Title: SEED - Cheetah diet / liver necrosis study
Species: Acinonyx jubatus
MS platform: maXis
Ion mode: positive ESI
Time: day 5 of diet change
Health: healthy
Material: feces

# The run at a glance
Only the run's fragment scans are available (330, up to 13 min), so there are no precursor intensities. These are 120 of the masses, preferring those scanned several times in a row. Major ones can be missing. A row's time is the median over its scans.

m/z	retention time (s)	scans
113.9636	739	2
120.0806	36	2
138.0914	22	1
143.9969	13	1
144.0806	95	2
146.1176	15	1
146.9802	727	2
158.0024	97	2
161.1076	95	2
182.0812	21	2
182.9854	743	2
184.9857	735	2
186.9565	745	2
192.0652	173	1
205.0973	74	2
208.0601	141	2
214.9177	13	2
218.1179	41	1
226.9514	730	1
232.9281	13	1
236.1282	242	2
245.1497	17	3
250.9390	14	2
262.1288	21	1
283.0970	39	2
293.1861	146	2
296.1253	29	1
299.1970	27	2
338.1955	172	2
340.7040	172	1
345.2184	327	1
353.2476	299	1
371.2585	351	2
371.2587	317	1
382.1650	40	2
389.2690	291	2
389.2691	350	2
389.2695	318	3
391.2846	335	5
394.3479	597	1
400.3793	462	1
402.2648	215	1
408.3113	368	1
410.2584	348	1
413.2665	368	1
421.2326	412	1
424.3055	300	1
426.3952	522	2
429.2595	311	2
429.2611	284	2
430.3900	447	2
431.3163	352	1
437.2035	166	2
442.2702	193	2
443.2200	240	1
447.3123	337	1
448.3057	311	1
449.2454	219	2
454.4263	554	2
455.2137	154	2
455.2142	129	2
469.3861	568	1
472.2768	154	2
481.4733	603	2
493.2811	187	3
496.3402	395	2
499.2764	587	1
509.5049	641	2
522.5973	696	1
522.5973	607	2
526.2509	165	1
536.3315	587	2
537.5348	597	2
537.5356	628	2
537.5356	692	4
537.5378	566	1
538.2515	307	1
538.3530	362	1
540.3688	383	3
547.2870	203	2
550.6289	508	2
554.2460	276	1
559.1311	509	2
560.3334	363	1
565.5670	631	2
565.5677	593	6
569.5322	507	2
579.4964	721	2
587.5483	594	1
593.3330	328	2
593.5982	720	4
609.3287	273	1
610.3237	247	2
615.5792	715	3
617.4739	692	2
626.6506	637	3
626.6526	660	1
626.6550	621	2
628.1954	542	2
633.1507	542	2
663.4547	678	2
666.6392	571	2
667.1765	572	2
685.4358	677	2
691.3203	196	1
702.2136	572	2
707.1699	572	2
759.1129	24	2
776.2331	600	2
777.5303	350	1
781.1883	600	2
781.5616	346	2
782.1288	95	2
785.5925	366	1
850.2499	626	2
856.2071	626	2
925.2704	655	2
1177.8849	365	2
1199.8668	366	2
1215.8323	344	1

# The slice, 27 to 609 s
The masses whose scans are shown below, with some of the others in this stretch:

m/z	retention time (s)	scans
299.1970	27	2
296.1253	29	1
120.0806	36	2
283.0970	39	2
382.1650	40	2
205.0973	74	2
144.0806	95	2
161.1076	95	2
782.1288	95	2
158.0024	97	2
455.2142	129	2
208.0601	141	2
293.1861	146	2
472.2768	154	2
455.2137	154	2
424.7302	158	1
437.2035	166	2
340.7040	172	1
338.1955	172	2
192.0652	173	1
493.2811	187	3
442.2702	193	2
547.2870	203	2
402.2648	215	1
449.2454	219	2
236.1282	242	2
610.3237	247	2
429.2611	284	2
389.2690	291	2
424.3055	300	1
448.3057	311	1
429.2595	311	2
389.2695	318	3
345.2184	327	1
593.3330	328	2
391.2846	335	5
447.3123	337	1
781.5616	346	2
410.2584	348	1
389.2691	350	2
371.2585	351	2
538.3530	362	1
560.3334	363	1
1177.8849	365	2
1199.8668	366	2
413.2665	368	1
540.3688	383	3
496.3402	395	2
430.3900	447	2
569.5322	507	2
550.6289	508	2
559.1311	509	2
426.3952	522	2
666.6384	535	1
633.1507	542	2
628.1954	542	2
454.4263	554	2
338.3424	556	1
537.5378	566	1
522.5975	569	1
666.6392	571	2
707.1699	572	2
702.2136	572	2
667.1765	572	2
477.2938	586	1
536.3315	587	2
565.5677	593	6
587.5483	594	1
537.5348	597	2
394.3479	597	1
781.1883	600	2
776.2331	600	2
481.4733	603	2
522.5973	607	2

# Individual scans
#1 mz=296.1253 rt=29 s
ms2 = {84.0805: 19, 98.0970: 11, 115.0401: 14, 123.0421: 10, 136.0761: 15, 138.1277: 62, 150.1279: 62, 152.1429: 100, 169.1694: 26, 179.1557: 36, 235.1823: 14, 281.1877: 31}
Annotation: Low-mass fragments fit 152.1429 C10H18N+, 150.1279 C10H16N+, 138.1277 C9H16N+, 136.0761 C8H10NO+, 98.0970 C6H12N+, 84.0805 C5H10N+. Possible markers: 136.0761 (tyrosine immonium), 84.0805 (lysine or pipecolate immonium). Formula candidates: C11H23NO6P+ 0.22.

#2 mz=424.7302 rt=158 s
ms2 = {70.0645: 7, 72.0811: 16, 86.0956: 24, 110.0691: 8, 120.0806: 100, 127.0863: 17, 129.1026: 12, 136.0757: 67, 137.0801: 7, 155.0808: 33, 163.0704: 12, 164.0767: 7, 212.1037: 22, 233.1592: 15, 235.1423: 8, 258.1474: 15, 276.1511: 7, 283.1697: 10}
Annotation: Low-mass fragments fit 136.0757 C8H10NO+, 129.1026 C6H13N2O+, 127.0863 C6H11N2O+, 120.0806 C8H10N+, 72.0811 C4H10N+, 70.0645 C4H8N+. Possible markers: 136.0757 (tyrosine immonium), 120.0806 (phenylalanine immonium).

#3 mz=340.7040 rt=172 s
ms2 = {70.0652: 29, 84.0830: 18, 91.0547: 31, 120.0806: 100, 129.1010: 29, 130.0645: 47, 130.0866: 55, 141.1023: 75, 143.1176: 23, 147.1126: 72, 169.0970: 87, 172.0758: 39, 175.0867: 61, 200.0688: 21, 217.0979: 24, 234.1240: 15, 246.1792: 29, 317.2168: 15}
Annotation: Low-mass fragments fit 130.0866 C6H12NO2+, 130.0645 C9H8N+, 120.0806 C8H10N+, 91.0547 C7H7+, 70.0652 C4H8N+. Possible markers: 130.0645 (indole methylene), 120.0806 (phenylalanine immonium), 91.0547 (benzyl or tropylium).

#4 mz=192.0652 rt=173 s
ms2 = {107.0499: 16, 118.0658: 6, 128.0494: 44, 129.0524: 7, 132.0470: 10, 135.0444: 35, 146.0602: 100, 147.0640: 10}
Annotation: Likely (2-oxo-2,3-dihydro-1H-indol-3-yl)acetic acid, O=C(O)CC1C(O)=Nc2ccccc21 (C10H9NO3, [M+H]+). Likely class: Indoles and derivatives.
Structure candidates for C10H9NO3 [M+H]+, most likely first:
  (2-oxo-2,3-dihydro-1H-indol-3-yl)acetic acid, O=C(O)CC1C(O)=Nc2ccccc21 86%
  none of these 14%
Assigned peaks:
  107.0499 C7H7O+ (C3H3NO2 lost)
  118.0658 C8H8N+ (C2H2O3 lost)
  128.0494 C9H6N+ (CH2O2 + H2O lost)
  135.0444 C8H7O2+ (C2H3NO lost)
  146.0602 C9H8NO+ (CH2O2 lost)

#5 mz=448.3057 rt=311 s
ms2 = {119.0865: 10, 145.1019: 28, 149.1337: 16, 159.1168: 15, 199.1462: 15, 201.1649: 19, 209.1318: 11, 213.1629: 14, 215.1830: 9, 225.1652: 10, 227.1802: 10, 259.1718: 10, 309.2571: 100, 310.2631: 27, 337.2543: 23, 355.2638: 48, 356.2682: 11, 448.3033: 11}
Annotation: The ion is C26H42NO5+. Likely class: Steroids and steroid derivatives. A better scan would help confirm this.
Assigned peaks:
  145.1019 C11H13+
  159.1168 C12H15+
  209.1318 C16H17+
  213.1629 C16H21+
  227.1802 C17H23+
  309.2571 C23H33+ (C3H9NO5 lost)
  355.2638 C24H35O2+ (C2H7NO3 lost)
  448.3033 C26H42NO5+ (precursor)

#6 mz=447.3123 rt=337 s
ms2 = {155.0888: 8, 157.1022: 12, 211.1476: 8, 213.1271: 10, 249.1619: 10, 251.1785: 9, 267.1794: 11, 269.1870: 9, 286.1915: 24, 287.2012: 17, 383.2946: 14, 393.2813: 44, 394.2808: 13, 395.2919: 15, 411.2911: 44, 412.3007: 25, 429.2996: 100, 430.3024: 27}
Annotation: The ion is C27H43O5+.

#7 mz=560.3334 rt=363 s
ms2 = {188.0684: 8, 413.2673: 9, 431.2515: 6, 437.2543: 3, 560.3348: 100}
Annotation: Ion C33H47NNaO5+, likely [M+Na]+ of C33H47NO5; structure open. Likely class: Steroids and steroid derivatives. This ion alone may not settle the call.
Assigned peaks:
  188.0684 C9H11NNaO2+
  560.3348 C33H47NNaO5+ (precursor)

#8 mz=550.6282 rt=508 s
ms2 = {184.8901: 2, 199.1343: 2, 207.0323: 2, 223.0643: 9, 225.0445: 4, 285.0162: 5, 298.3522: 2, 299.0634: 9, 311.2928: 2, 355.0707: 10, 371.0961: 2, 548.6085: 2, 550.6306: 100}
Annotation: Likely siloxane background ion.

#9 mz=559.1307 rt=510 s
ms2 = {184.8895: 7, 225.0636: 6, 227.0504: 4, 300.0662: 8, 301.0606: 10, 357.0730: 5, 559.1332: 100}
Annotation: Likely siloxane background ion. A better scan would help confirm this.

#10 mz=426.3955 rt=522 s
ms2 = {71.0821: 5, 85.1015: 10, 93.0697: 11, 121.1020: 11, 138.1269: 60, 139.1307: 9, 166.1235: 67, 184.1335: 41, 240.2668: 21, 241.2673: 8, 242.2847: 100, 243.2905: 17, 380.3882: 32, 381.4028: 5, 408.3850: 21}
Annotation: Losses from the precursor: H2O to 408.3850. Low-mass fragments fit 93.0697 C7H9+, 85.1015 C6H13+.

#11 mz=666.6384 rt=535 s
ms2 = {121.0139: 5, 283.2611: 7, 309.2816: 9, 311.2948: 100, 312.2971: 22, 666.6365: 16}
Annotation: Formula candidates: C42H84NO4+ 0.34.

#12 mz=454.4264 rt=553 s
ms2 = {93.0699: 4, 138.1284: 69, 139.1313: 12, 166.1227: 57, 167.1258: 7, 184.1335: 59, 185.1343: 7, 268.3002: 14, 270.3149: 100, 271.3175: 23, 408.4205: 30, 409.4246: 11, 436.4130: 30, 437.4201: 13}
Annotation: Tentatively 10-(octadecylamino)-10-oxodecanoic acid, CCCCCCCCCCCCCCCCCCNC(=O)CCCCCCCCC(=O)O or a related isomer (C28H55NO3, [M+H]+). Likely class: Fatty Acyls.
Assigned peaks:
  93.0699 C7H9+
  138.1284 C9H16N+
  166.1227 C10H16NO+
  184.1335 C10H18NO2+
  268.3002 C18H38N+ (C10H18O3 lost)
  270.3149 C18H40N+ (C10H16O3 lost)
  408.4205 C27H54NO+ (CH2O2 lost)

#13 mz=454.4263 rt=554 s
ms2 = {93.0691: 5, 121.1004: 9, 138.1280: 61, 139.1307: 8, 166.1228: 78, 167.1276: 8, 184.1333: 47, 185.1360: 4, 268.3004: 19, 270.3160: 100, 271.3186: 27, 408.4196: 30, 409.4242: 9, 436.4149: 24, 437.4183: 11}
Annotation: Tentatively 10-(octadecylamino)-10-oxodecanoic acid, CCCCCCCCCCCCCCCCCCNC(=O)CCCCCCCCC(=O)O or a related isomer (C28H55NO3, [M+H]+). Likely class: Fatty Acyls.
Assigned peaks:
  93.0691 C7H9+
  121.1004 C9H13+
  138.1280 C9H16N+
  166.1228 C10H16NO+
  184.1333 C10H18NO2+
  268.3004 C18H38N+ (C10H18O3 lost)
  270.3160 C18H40N+ (C10H16O3 lost)
  408.4196 C27H54NO+ (CH2O2 lost)
  436.4149 C28H54NO2+ (H2O lost)

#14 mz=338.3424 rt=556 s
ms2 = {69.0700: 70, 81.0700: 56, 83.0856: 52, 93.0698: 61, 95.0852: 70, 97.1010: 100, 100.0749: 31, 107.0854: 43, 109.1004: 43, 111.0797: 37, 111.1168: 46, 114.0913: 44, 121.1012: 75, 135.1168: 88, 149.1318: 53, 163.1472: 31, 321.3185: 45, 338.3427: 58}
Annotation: Ion C22H44NO+, likely [M+H]+ of C22H43NO; structure open. Likely class: Fatty Acyls.
Assigned peaks:
  69.0700 C5H9+
  81.0700 C6H9+
  83.0856 C6H11+
  93.0698 C7H9+
  95.0852 C7H11+
  97.1010 C7H13+
  100.0749 C5H10NO+
  107.0854 C8H11+
  109.1004 C8H13+
  111.0797 C7H11O+
  111.1168 C8H15+
  114.0913 C6H12NO+
  121.1012 C9H13+
  135.1168 C10H15+
  149.1318 C11H17+
  163.1472 C12H19+
  338.3427 C22H44NO+ (precursor)

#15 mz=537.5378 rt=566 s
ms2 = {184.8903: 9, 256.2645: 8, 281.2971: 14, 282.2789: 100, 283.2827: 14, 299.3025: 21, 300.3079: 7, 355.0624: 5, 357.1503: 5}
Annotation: Ion C34H69N2O2+, likely [M+H]+ of C34H68N2O2; structure open. A better scan would help confirm this.
Structure candidates for C34H68N2O2 [M+H]+, most likely first:
  N-[2-(hexadecanoylamino)ethyl]hexadecanamide, CCCCCCCCCCCCCCCC(=O)NCCNC(=O)CCCCCCCCCCCCCCC 45%
  none of these 55%
Assigned peaks:
  256.2645 C16H34NO+
  282.2789 C18H36NO+

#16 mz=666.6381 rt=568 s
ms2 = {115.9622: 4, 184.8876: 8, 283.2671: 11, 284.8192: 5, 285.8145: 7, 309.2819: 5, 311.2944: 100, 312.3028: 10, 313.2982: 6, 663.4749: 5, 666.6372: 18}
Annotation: Likely siloxane background ion. A better scan would help confirm this.

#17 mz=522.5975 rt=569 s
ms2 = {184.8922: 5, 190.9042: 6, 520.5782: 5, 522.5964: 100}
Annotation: The ion is C36H76N+.

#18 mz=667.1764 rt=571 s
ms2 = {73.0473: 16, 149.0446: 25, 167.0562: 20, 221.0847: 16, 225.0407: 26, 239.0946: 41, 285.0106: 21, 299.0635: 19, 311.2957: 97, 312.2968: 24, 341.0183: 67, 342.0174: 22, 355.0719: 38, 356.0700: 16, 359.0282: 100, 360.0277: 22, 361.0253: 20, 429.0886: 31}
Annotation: Low-mass fragments fit 167.0562 C6H7N4O2+, 149.0446 C5H9O5+.

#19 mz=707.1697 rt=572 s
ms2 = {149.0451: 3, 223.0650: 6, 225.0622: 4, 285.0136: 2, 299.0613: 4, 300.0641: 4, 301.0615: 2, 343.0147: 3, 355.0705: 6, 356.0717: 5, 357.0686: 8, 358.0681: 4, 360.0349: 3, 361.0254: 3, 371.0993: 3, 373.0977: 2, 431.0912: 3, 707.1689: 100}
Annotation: Likely siloxane background ion. A better scan would help confirm this.

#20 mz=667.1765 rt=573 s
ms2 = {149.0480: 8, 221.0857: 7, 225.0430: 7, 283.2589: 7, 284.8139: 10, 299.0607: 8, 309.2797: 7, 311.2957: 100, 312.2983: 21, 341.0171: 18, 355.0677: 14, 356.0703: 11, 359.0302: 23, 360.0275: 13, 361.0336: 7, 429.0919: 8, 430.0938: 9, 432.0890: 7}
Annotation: Likely siloxane background ion.

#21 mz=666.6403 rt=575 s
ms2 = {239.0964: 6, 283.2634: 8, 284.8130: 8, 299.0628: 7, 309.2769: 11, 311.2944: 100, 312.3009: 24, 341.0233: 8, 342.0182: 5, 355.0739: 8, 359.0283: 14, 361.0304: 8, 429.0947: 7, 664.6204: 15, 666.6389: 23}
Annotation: Ion formula probably C42H84NO4+.
Assigned peaks:
  283.2634 C18H35O2+
  311.2944 C20H39O2+
  666.6389 C42H84NO4+ (precursor)

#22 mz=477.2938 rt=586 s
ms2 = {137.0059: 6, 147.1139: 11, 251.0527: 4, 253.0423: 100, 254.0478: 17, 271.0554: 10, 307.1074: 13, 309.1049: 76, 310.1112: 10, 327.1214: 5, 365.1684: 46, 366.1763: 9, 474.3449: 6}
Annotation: Formula candidates: C24H42N2NaO6+ 0.18.

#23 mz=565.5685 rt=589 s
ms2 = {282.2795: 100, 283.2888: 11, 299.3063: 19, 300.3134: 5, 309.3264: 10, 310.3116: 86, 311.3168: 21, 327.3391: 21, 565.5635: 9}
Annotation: [M+H]+ of C36H72N2O2; probably N-[2-(hexadecanoylamino)ethyl]octadecanamide, CCCCCCCCCCCCCCCCCC(=O)NCCNC(=O)CCCCCCCCCCCCCCC or a near isomer. Likely class: Fatty Acyls.
Assigned peaks:
  282.2795 C18H36NO+
  299.3063 C18H39N2O+
  309.3264 C20H41N2+
  310.3116 C20H40NO+
  565.5635 C36H73N2O2+ (precursor)

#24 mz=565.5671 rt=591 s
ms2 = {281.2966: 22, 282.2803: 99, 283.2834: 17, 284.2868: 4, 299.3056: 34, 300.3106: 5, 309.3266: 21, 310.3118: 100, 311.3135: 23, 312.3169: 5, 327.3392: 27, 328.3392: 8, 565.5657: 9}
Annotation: Ion formula probably C36H73N2O2+. This spectrum alone may not be enough to confirm it.

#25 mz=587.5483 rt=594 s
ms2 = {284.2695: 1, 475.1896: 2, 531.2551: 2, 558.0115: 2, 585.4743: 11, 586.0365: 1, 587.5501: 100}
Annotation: Appears at about the same time as scan 23, and together they fit one molecule, C36H72N2O2, as [M+H]+ there and [M+Na]+ here. The ion is then C36H72N2NaO2+.

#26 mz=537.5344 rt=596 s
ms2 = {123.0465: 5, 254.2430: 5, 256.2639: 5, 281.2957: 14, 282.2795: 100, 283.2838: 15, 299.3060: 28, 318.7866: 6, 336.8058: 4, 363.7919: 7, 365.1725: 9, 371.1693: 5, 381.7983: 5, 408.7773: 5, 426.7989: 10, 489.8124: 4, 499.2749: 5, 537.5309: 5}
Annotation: Tentatively N-[2-(hexadecanoylamino)ethyl]hexadecanamide, CCCCCCCCCCCCCCCC(=O)NCCNC(=O)CCCCCCCCCCCCCCC or a related isomer (C34H68N2O2, [M+H]+). Likely class: Fatty Acyls.
Assigned peaks:
  256.2639 C16H34NO+
  281.2957 C18H37N2+
  282.2795 C18H36NO+
  299.3060 C18H39N2O+
  537.5309 C34H69N2O2+ (precursor)

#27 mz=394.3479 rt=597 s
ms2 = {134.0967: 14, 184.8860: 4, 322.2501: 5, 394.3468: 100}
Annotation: [M+H]+ of C28H43N; probably DODPA, CC(C)(C)CC(C)(C)c1ccc(Nc2ccc(C(C)(C)CC(C)(C)C)cc2)cc1 or a near isomer. Likely class: Benzene and substituted derivatives. A better scan would help confirm this.
Structure candidates for C28H43N [M+H]+, most likely first:
  DODPA, CC(C)(C)CC(C)(C)c1ccc(Nc2ccc(C(C)(C)CC(C)(C)C)cc2)cc1 47%
  CCCCCC(C)(C)c1ccc(Nc2ccc(C(C)(C)CCCCC)cc2)cc1 13%
  none of these 40%
Assigned peaks:
  134.0967 C9H12N+
  394.3468 C28H44N+ (precursor)

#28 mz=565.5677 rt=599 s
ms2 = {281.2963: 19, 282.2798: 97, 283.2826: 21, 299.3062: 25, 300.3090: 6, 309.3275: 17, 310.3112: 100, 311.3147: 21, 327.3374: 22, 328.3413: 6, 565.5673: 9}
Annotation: [M+H]+ of C36H72N2O2; probably N-[2-(hexadecanoylamino)ethyl]octadecanamide, CCCCCCCCCCCCCCCCCC(=O)NCCNC(=O)CCCCCCCCCCCCCCC or a near isomer. Likely class: Fatty Acyls.
Assigned peaks:
  282.2798 C18H36NO+
  299.3062 C18H39N2O+
  309.3275 C20H41N2+
  310.3112 C20H40NO+
  327.3374 C20H43N2O+
  565.5673 C36H73N2O2+ (precursor)

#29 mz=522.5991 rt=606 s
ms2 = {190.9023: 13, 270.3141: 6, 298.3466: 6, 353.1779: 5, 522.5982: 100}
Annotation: Ion formula probably C36H76N+. A better scan would help confirm this.

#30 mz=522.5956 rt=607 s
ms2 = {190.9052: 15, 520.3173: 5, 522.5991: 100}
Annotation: Ion formula probably C36H76N+. A better scan would help confirm this.

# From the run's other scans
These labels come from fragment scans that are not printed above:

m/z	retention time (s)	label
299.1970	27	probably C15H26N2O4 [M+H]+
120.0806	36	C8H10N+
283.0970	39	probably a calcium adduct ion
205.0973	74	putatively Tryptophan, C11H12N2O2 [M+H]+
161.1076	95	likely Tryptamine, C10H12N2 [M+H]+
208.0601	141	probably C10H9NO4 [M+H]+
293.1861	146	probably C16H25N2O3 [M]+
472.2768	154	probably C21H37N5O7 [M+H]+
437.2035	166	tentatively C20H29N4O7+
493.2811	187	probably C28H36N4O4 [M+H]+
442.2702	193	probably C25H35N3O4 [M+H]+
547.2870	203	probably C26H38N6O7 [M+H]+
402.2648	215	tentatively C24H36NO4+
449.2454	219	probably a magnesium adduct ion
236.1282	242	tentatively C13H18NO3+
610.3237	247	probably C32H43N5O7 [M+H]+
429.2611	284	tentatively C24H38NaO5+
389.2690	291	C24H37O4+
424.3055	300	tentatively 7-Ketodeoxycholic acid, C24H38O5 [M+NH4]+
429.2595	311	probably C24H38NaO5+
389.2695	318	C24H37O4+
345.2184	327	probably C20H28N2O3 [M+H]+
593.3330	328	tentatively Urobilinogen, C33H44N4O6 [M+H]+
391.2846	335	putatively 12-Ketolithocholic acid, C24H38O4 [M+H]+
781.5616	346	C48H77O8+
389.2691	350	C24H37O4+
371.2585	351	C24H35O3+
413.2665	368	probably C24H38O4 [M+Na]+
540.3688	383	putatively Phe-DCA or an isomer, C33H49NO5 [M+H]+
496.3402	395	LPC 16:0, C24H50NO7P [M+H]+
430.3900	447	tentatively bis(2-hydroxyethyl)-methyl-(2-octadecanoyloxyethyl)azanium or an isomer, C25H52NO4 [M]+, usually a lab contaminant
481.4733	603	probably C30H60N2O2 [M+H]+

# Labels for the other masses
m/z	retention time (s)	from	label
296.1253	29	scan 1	not assigned
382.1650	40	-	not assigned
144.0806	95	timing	probably [M+H-NH3]+ of the molecule that gives 161.1076 (likely Tryptamine)
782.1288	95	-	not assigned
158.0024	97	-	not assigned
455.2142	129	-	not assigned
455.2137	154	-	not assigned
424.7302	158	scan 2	not assigned
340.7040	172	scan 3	not assigned
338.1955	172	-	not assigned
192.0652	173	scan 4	likely (2-oxo-2,3-dihydro-1H-indol-3-yl)acetic acid, C10H9NO3 [M+H]+
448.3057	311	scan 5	probably C26H42NO5+
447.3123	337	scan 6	probably C27H43O5+
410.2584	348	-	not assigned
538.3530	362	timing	probably [M+H]+ of the molecule that gives 560.3334 (C33H47NO5)
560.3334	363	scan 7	probably C33H47NO5 [M+Na]+
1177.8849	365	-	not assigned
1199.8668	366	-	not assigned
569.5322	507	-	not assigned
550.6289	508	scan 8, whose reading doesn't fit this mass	not assigned
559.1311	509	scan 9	probably a siloxane background ion
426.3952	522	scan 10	not assigned
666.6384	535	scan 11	not assigned
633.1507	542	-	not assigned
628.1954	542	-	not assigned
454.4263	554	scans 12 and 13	tentatively 10-(octadecylamino)-10-oxodecanoic acid or an isomer, C28H55NO3 [M+H]+, usually a lab contaminant
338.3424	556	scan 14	probably C22H43NO [M+H]+
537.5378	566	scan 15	probably C34H68N2O2 [M+H]+
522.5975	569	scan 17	probably C36H76N+
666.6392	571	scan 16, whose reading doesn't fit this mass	not assigned
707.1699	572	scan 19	probably a siloxane background ion
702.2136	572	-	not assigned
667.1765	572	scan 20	probably a siloxane background ion
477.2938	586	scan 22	not assigned
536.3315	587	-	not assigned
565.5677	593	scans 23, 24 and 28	likely N-[2-(hexadecanoylamino)ethyl]octadecanamide or an isomer, C36H72N2O2 [M+H]+, usually a lab contaminant
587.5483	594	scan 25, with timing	probably [M+Na]+ of the molecule that gives 565.5677 (likely N-[2-(hexadecanoylamino)ethyl]octadecanamide or an isomer), usually a lab contaminant
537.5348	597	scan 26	tentatively N-[2-(hexadecanoylamino)ethyl]hexadecanamide or an isomer, C34H68N2O2 [M+H]+, usually a lab contaminant
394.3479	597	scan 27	likely DODPA or an isomer, C28H43N [M+H]+, usually a lab contaminant
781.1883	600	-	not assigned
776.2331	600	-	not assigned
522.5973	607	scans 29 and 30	tentatively C36H76N+

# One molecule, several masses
- At 95 s, 2 masses probably come from one molecule, likely Tryptamine (C10H12N2): 161.1076 [M+H]+ and 144.0806 [M+H-NH3]+.
- At 363 s, 2 masses probably come from one molecule, C33H47NO5: 560.3334 [M+Na]+ and 538.3530 [M+H]+.
- At 593 s, 2 masses probably come from one molecule, likely N-[2-(hexadecanoylamino)ethyl]octadecanamide or an isomer (C36H72N2O2), usually a lab contaminant: 565.5677 [M+H]+ and 587.5483 [M+Na]+.